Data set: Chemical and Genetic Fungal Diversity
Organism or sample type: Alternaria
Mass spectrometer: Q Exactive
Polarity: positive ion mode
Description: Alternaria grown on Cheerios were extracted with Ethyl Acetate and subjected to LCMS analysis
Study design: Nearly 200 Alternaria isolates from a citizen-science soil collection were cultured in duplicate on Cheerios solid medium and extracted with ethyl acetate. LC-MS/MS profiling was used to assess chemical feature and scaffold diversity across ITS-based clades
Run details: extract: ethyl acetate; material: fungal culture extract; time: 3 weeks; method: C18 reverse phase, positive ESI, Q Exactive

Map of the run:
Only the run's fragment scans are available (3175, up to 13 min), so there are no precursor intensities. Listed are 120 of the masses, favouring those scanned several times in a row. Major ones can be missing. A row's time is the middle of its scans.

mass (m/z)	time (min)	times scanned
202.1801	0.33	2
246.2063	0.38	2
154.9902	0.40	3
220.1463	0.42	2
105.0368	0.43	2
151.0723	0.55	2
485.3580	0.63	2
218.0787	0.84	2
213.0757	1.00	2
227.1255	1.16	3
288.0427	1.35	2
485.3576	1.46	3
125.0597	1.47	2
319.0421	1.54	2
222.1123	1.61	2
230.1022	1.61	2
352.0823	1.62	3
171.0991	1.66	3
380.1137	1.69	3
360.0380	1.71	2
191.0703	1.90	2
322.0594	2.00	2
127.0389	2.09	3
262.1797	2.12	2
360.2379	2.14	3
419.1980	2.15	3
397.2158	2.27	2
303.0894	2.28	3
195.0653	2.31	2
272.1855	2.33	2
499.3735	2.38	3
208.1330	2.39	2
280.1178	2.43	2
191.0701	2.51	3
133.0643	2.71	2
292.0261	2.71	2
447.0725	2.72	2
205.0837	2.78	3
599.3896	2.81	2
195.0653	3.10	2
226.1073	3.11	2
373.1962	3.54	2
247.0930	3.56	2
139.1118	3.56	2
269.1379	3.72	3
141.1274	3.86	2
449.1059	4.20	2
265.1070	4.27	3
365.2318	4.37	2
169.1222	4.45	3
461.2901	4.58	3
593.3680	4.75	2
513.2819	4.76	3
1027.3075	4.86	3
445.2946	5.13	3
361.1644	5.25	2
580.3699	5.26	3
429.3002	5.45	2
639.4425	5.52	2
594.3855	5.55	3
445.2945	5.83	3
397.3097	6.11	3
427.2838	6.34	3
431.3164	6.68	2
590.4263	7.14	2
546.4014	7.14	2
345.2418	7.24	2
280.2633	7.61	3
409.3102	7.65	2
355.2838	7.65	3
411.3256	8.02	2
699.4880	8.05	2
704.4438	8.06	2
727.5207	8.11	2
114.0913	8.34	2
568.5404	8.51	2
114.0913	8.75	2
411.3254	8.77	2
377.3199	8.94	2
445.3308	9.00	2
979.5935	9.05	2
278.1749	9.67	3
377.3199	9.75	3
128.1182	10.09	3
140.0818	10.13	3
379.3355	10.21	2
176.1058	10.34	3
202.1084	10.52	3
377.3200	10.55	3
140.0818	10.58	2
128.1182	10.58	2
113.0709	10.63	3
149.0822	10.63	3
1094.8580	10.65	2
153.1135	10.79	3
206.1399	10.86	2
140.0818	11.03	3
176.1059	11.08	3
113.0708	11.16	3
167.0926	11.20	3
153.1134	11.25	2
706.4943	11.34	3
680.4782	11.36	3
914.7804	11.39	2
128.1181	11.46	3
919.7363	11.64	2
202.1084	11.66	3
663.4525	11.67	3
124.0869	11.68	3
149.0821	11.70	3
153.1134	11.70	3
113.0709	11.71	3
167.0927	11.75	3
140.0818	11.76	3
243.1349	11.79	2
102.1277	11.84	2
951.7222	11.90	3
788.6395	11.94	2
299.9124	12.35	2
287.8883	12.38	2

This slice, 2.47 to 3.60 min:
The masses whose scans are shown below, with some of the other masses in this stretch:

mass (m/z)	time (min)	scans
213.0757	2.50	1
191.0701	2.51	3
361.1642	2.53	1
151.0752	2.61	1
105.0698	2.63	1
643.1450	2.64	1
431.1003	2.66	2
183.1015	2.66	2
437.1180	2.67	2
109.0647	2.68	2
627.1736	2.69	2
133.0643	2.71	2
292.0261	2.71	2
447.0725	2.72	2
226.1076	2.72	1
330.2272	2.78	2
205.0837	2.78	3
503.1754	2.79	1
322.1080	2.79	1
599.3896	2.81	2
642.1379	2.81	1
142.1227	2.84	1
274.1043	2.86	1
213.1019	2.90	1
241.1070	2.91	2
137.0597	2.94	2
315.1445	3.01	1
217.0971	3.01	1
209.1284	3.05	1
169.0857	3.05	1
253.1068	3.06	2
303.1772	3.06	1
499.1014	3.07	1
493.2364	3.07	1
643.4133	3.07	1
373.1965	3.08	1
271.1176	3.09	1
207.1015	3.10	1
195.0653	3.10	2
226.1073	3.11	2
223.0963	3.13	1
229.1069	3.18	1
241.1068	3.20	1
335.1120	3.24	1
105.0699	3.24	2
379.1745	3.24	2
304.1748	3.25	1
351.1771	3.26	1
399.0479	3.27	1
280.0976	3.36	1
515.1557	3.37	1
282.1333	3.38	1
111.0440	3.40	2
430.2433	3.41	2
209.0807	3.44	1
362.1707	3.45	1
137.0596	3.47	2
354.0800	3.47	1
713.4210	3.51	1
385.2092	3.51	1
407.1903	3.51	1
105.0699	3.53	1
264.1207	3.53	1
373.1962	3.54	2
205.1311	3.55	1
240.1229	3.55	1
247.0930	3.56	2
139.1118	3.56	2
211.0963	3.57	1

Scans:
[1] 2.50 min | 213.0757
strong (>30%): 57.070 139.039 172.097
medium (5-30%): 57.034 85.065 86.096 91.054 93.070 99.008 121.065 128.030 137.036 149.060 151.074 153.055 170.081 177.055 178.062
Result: Ion formula C10H13O5+; adduct and structure open.
Peaks:
- 178.062: C10H10O3+•
- 177.055: C10H9O3+
- 153.055: C8H9O3+
- 149.060: C9H9O2+
- 139.039: C7H7O3+
- 121.065: C8H9O+
- 99.008: C4H3O3+
- 93.070: C7H9+
- 91.054: C7H7+
- 85.065: C5H9O+
- 57.070: C4H9+
- 57.034: C3H5O+

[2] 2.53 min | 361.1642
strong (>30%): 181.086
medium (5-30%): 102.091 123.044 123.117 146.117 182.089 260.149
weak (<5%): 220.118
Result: Ion formula C20H25O6+; adduct and structure open.
Peaks:
- 181.086: C10H13O3+
- 123.117: C9H15+
- 123.044: C7H7O2+

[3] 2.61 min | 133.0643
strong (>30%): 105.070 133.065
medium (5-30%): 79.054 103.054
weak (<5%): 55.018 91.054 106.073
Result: Ion formula C9H9O+; adduct and structure open.
Peaks:
- 133.065: precursor
- 105.070: C8H9+
- 103.054: C8H7+
- 91.054: C7H7+
- 79.054: C6H7+
- 55.018: C3H3O+

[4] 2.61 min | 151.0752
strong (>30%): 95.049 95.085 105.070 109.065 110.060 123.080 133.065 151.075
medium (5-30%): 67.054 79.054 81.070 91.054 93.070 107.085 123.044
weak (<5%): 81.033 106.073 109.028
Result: Ion formula C9H11O2+; adduct and structure open.
Peaks:
- 151.075: precursor
- 133.065: C9H9O+
- 123.080: C8H11O+
- 123.044: C7H7O2+
- 109.065: C7H9O+
- 109.028: C6H5O2+
- 107.085: C8H11+
- 105.070: C8H9+
- 95.085: C7H11+
- 95.049: C6H7O+
- 93.070: C7H9+
- 91.054: C7H7+
- 81.070: C6H9+
- 81.033: C5H5O+
- 79.054: C6H7+
- 67.054: C5H7+

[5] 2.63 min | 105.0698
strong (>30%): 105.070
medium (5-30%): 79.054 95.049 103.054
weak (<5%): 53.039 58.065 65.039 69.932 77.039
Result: Ion formula C8H9+; adduct and structure open.
Peaks:
- 105.070: precursor
- 79.054: C6H7+
- 77.039: C6H5+
- 65.039: C5H5+
- 53.039: C4H5+

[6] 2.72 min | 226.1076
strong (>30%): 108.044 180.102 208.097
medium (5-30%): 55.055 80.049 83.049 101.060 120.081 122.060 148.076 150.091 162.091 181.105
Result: C11H16NO4+; most likely C11H15NO4 as [M+H]+. No structure assigned.
Ranked candidates for C11H15NO4 [M+H]+:
- 5-[2-formyl-5-(hydroxymethyl)pyrrol-1-yl]pentanoic acid, O=Cc1ccc(CO)n1CCCCC(=O)O (in silico), p=11%
- not listed, p=89%
Peaks:
- 208.097: C11H14NO3+
- 180.102: C10H14NO2+
- 162.091: C10H12NO+
- 150.091: C9H12NO+
- 148.076: C9H10NO+
- 122.060: C7H8NO+
- 120.081: C8H10N+
- 108.044: C6H6NO+
- 101.060: C5H9O2+
- 83.049: C5H7O+
- 80.049: C5H6N+
- 55.055: C4H7+

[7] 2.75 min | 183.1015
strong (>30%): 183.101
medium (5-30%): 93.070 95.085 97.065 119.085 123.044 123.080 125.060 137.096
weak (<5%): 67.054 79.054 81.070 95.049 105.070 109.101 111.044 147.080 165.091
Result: Ion formula C10H15O3+; adduct and structure open.
Peaks:
- 183.101: precursor
- 165.091: C10H13O2+
- 147.080: C10H11O+
- 137.096: C9H13O+
- 125.060: C7H9O2+
- 123.080: C8H11O+
- 123.044: C7H7O2+
- 119.085: C9H11+
- 111.044: C6H7O2+
- 109.101: C8H13+
- 105.070: C8H9+
- 97.065: C6H9O+
- 95.085: C7H11+
- 95.049: C6H7O+
- 93.070: C7H9+
- 81.070: C6H9+
- 79.054: C6H7+
- 67.054: C5H7+

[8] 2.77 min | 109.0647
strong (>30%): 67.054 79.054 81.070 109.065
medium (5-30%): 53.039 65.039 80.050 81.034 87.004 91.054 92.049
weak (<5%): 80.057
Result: Ion formula C7H9O+; adduct and structure open.
Peaks:
- 109.065: precursor
- 91.054: C7H7+
- 81.070: C6H9+
- 81.034: C5H5O+
- 79.054: C6H7+
- 67.054: C5H7+
- 65.039: C5H5+
- 53.039: C4H5+

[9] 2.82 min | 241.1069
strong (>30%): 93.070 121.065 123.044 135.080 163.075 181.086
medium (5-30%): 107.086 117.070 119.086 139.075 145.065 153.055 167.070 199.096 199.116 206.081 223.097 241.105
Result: C12H17O5+; most likely C12H16O5 as [M+H]+. No structure assigned.
Peaks:
- 241.105: precursor
- 223.097: C12H15O4+
- 199.096: C10H15O4+
- 181.086: C10H13O3+
- 167.070: C9H11O3+
- 163.075: C10H11O2+
- 153.055: C8H9O3+
- 145.065: C10H9O+
- 139.075: C8H11O2+
- 135.080: C9H11O+
- 123.044: C7H7O2+
- 121.065: C8H9O+
- 119.086: C9H11+
- 117.070: C9H9+
- 107.086: C8H11+
- 93.070: C7H9+

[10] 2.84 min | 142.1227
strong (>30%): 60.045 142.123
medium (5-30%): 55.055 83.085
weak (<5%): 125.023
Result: C8H16NO+; most likely C8H15NO as [M+H]+. No structure assigned.
Ranked candidates for C8H15NO [M+H]+:
- N-Cyclohexylacetamide, CC(=O)NC1CCCCC1, p=47%
- not listed, p=53%
Peaks:
- 142.123: precursor
- 83.085: C6H11+
- 60.045: C2H6NO+
- 55.055: C4H7+

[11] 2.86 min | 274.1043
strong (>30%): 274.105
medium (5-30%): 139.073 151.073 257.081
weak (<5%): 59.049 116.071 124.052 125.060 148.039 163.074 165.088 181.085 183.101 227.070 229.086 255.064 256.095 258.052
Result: Ion formula probably C13H17NNaO4+. A better scan would help confirm this.
Peaks:
- 274.105: precursor
- 256.095: C13H15NNaO3+
- 183.101: C10H15O3+
- 181.085: C10H13O3+
- 165.088: C8H14NaO2+
- 151.073: C7H12NaO2+
- 148.039: C8H6NO2+
- 139.073: C6H12NaO2+
- 125.060: C7H9O2+
- 124.052: C7H8O2+•
- 116.071: C5H10NO2+
- 59.049: C3H7O+

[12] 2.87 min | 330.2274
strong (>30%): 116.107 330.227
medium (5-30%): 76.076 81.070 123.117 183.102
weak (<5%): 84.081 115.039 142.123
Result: C17H32NO5+; most likely C17H31NO5 as [M+H]+. No structure assigned. Likely class: Fatty Acyls.
Ranked candidates for C17H31NO5 [M+H]+:
- COCCN1C(C)(C)CC(OC(=O)CCCC(=O)O)CC1(C)C (in silico), p=9%
- COCCN1C(C)(C)CC(OC(=O)CCC(=O)OC)CC1(C)C (in silico), p=6%
- not listed, p=85%
Peaks:
- 330.227: precursor
- 183.102: C10H15O3+
- 142.123: C8H16NO+
- 123.117: C9H15+
- 116.107: C6H14NO+
- 115.039: C5H7O3+
- 84.081: C5H10N+
- 81.070: C6H9+
- 76.076: C3H10NO+

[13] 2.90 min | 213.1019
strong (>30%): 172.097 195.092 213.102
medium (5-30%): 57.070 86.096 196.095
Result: C13H13N2O+; most likely C13H12N2O as [M+H]+. No structure assigned.
Ranked candidates for C13H12N2O [M+H]+:
- Cordysinin C, CC(O)c1nccc2c1[nH]c1ccccc12, p=16%
- 2-(9H-beta-Carbolin-1-yl)ethanol, OCCc1nccc2c1[nH]c1ccccc12, p=10%
- not listed, p=74%
Peaks:
- 213.102: precursor
- 195.092: C13H11N2+

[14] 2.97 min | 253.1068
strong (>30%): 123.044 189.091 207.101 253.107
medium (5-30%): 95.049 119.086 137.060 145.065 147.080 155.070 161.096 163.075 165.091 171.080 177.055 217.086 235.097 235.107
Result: C13H17O5+; most likely C13H16O5 as [M+H]+. No structure assigned.
Peaks:
- 253.107: precursor
- 235.097: C13H15O4+
- 217.086: C13H13O3+
- 207.101: C12H15O3+
- 189.091: C12H13O2+
- 177.055: C10H9O3+
- 171.080: C12H11O+
- 165.091: C10H13O2+
- 163.075: C10H11O2+
- 161.096: C11H13O+
- 155.070: C8H11O3+
- 147.080: C10H11O+
- 145.065: C10H9O+
- 137.060: C8H9O2+
- 123.044: C7H7O2+
- 119.086: C9H11+
- 95.049: C6H7O+

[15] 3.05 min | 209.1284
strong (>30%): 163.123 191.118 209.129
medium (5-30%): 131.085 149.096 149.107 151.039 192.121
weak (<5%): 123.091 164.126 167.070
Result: Ion formula C11H17N2O2+; adduct and structure open.
Peaks:
- 209.129: precursor
- 191.118: C11H15N2O+
- 163.123: C10H15N2+
- 149.107: C9H13N2+
- 149.096: C10H13O+
- 131.085: C10H11+
- 123.091: C7H11N2+

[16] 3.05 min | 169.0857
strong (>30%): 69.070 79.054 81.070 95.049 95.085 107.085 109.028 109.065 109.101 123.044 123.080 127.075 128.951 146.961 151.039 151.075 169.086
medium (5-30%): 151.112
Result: C9H13O3+; most likely C9H12O3 as [M+H]+. No structure assigned.
Peaks:
- 169.086: precursor
- 151.075: C9H11O2+
- 127.075: C7H11O2+
- 123.080: C8H11O+
- 123.044: C7H7O2+
- 109.065: C7H9O+
- 109.028: C6H5O2+
- 107.085: C8H11+
- 95.085: C7H11+
- 95.049: C6H7O+
- 81.070: C6H9+
- 79.054: C6H7+
- 69.070: C5H9+

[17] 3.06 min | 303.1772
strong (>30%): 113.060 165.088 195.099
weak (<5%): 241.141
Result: Ion formula C11H23N6O4+; adduct and structure open.
Peaks:
- 241.141: C9H17N6O2+
- 165.088: C6H9N6+
- 113.060: C6H9O2+

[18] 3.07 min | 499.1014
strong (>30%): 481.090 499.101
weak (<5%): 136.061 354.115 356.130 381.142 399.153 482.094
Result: Losses from the precursor: H2O to 481.090. Fragments with one fitting formula: 136.061 C5H6N5+. No confident formula. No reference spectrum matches.

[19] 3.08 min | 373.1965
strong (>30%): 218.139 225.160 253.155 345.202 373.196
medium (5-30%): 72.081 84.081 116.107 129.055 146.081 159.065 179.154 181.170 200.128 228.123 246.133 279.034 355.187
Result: C17H29N2O7+; most likely C17H28N2O7 as [M+H]+. No structure assigned.
Peaks:
- 373.196: precursor
- 355.187: C17H27N2O6+
- 345.202: C16H29N2O6+
- 253.155: C13H21N2O3+
- 246.133: C11H20NO5+
- 228.123: C11H18NO4+
- 225.160: C12H21N2O2+
- 218.139: C10H20NO4+
- 200.128: C10H18NO3+
- 181.170: C11H21N2+
- 179.154: C11H19N2+
- 159.065: C7H11O4+
- 146.081: C6H12NO3+
- 129.055: C6H9O3+
- 116.107: C6H14NO+
- 84.081: C5H10N+
- 72.081: C4H10N+

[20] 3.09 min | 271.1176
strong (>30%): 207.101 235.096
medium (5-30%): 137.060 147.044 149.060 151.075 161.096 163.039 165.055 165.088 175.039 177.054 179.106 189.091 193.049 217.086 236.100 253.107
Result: C13H19O6+; most likely C13H18O6 as [M+H]+. No structure assigned.
Peaks:
- 253.107: C13H17O5+
- 235.096: C13H15O4+
- 217.086: C13H13O3+
- 207.101: C12H15O3+
- 193.049: C10H9O4+
- 189.091: C12H13O2+
- 179.106: C11H15O2+
- 177.054: C10H9O3+
- 175.039: C10H7O3+
- 165.055: C9H9O3+
- 161.096: C11H13O+
- 151.075: C9H11O2+
- 149.060: C9H9O2+
- 147.044: C9H7O2+
- 137.060: C8H9O2+

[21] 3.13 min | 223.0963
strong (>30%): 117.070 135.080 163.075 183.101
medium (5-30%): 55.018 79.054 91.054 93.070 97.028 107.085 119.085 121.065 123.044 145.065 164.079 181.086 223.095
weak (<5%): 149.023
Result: Ion formula C12H15O4+; adduct and structure open.
Peaks:
- 223.095: precursor
- 181.086: C10H13O3+
- 163.075: C10H11O2+
- 149.023: C8H5O3+
- 145.065: C10H9O+
- 135.080: C9H11O+
- 123.044: C7H7O2+
- 121.065: C8H9O+
- 119.085: C9H11+
- 117.070: C9H9+
- 107.085: C8H11+
- 97.028: C5H5O2+
- 93.070: C7H9+
- 91.054: C7H7+
- 79.054: C6H7+
- 55.018: C3H3O+

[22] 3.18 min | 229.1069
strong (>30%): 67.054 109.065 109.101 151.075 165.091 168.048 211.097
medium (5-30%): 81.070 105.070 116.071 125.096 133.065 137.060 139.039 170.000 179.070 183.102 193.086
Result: Formula only (level 4): C11H16O5, [M+H]+.
Peaks:
- 211.097: C11H15O4+
- 193.086: C11H13O3+
- 183.102: C10H15O3+
- 179.070: C10H11O3+
- 165.091: C10H13O2+
- 151.075: C9H11O2+
- 139.039: C7H7O3+
- 137.060: C8H9O2+
- 133.065: C9H9O+
- 125.096: C8H13O+
- 109.101: C8H13+
- 109.065: C7H9O+
- 105.070: C8H9+
- 81.070: C6H9+
- 67.054: C5H7+

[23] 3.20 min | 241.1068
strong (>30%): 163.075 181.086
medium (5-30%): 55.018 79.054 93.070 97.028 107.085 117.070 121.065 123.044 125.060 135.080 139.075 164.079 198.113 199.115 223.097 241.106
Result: C12H17O5+; most likely C12H16O5 as [M+H]+. No structure assigned.
Peaks:
- 241.106: precursor
- 223.097: C12H15O4+
- 181.086: C10H13O3+
- 163.075: C10H11O2+
- 139.075: C8H11O2+
- 135.080: C9H11O+
- 125.060: C7H9O2+
- 123.044: C7H7O2+
- 121.065: C8H9O+
- 117.070: C9H9+
- 107.085: C8H11+
- 97.028: C5H5O2+
- 93.070: C7H9+
- 79.054: C6H7+
- 55.018: C3H3O+

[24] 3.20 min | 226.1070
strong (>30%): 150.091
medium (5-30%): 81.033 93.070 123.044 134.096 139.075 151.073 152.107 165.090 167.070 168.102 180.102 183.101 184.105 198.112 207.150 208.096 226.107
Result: C11H16NO4+; most likely C11H15NO4 as [M+H]+. No structure assigned.
Peaks:
- 226.107: precursor
- 208.096: C11H14NO3+
- 198.112: C10H16NO3+
- 183.101: C10H15O3+
- 180.102: C10H14NO2+
- 168.102: C9H14NO2+
- 167.070: C9H11O3+
- 165.090: C10H13O2+
- 152.107: C9H14NO+
- 150.091: C9H12NO+
- 139.075: C8H11O2+
- 134.096: C9H12N+
- 123.044: C7H7O2+
- 93.070: C7H9+
- 81.033: C5H5O+

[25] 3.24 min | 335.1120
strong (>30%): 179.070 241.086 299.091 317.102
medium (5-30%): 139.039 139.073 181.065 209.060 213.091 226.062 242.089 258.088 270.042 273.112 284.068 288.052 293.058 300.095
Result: C17H19O7+; most likely C17H18O7 as [M+H]+. No structure assigned.
Peaks:
- 317.102: C17H17O6+
- 299.091: C17H15O5+
- 273.112: C16H17O4+
- 241.086: C15H13O3+
- 226.062: C14H10O3+•
- 213.091: C14H13O2+
- 209.060: C14H9O2+
- 181.065: C13H9O+
- 179.070: C10H11O3+
- 139.039: C7H7O3+

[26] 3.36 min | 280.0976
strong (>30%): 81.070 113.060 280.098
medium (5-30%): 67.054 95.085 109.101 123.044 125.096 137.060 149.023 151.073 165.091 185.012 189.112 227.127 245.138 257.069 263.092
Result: Fragments with one fitting formula: 125.096 C8H13O+, 113.060 C6H9O2+, 95.085 C7H11+, 81.070 C6H9+, 67.054 C5H7+. No confident formula. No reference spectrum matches.

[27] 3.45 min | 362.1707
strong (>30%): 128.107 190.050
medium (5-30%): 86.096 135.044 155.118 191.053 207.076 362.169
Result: Ion formula probably C18H24N3O5+.
Peaks:
- 362.169: precursor
- 207.076: C10H11N2O3+
- 190.050: C10H8NO3+
- 155.118: C8H15N2O+
- 135.044: C8H7O2+
- 128.107: C7H14NO+
- 86.096: C5H12N+

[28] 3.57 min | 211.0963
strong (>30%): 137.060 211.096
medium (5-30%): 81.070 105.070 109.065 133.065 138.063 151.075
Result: Ion formula C11H15O4+; adduct and structure open.
Peaks:
- 211.096: precursor
- 151.075: C9H11O2+
- 137.060: C8H9O2+
- 133.065: C9H9O+
- 109.065: C7H9O+
- 105.070: C8H9+
- 81.070: C6H9+

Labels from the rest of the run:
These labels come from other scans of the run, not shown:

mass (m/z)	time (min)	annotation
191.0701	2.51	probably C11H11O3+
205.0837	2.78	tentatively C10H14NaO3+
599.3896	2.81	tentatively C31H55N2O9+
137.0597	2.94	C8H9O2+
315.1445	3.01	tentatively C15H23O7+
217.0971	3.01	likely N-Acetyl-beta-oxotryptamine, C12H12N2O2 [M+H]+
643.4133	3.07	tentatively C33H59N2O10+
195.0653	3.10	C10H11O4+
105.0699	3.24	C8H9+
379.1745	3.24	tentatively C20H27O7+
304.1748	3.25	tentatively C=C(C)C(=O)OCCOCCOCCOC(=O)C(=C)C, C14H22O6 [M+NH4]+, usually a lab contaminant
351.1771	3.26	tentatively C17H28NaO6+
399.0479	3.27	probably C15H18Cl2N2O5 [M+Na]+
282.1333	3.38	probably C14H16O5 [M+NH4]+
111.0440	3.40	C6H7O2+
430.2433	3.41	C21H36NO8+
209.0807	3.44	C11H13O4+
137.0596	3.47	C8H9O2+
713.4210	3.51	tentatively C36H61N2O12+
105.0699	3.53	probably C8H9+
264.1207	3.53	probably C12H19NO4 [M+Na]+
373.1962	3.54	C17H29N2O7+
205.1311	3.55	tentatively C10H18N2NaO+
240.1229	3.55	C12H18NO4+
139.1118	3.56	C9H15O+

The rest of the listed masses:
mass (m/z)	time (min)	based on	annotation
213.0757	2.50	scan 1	C10H13O5+
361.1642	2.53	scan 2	C20H25O6+
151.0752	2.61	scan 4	C9H11O2+
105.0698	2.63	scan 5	C8H9+
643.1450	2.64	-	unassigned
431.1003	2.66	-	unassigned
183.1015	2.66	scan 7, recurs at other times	C10H15O3+ (perhaps background, or a peak's tail)
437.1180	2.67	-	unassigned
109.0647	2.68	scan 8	C7H9O+
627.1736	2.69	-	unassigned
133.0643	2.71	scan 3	C9H9O+
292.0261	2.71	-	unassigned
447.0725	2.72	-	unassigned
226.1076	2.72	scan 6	probably C11H15NO4 [M+H]+
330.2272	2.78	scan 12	probably C17H31NO5 [M+H]+
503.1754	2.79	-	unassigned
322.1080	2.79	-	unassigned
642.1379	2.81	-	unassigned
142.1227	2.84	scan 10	probably C8H15NO [M+H]+
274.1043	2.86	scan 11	tentatively C13H17NNaO4+
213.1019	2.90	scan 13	probably C13H12N2O [M+H]+
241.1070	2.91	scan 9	probably C12H16O5 [M+H]+
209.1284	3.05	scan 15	C11H17N2O2+
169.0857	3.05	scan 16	probably C9H12O3 [M+H]+
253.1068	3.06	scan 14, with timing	probably [M+H-H2O]+ of the molecule that gives 271.1176 (C13H18O6)
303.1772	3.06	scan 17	C11H23N6O4+
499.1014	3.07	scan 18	unassigned
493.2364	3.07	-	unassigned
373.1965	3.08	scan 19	probably C17H28N2O7 [M+H]+
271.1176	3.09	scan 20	probably C13H18O6 [M+H]+
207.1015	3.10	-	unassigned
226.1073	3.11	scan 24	probably C11H15NO4 [M+H]+
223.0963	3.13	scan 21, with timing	probably [M+H-H2O]+ of the molecule that gives 241.1068 (C12H16O5)
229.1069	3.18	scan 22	probably C11H16O5 [M+H]+
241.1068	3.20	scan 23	probably C12H16O5 [M+H]+
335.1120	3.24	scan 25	probably C17H18O7 [M+H]+
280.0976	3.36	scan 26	unassigned
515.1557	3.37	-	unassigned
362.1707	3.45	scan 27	tentatively C18H24N3O5+
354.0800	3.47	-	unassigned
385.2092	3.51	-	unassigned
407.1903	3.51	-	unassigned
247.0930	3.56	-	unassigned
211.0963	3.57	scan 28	C11H15O4+

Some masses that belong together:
- At 3.09 min, 2 masses probably come from one molecule, C13H18O6: 271.1176 [M+H]+ and 253.1068 [M+H-H2O]+.
- At 3.20 min, 2 masses probably come from one molecule, C12H16O5: 241.1068 [M+H]+ and 223.0963 [M+H-H2O]+.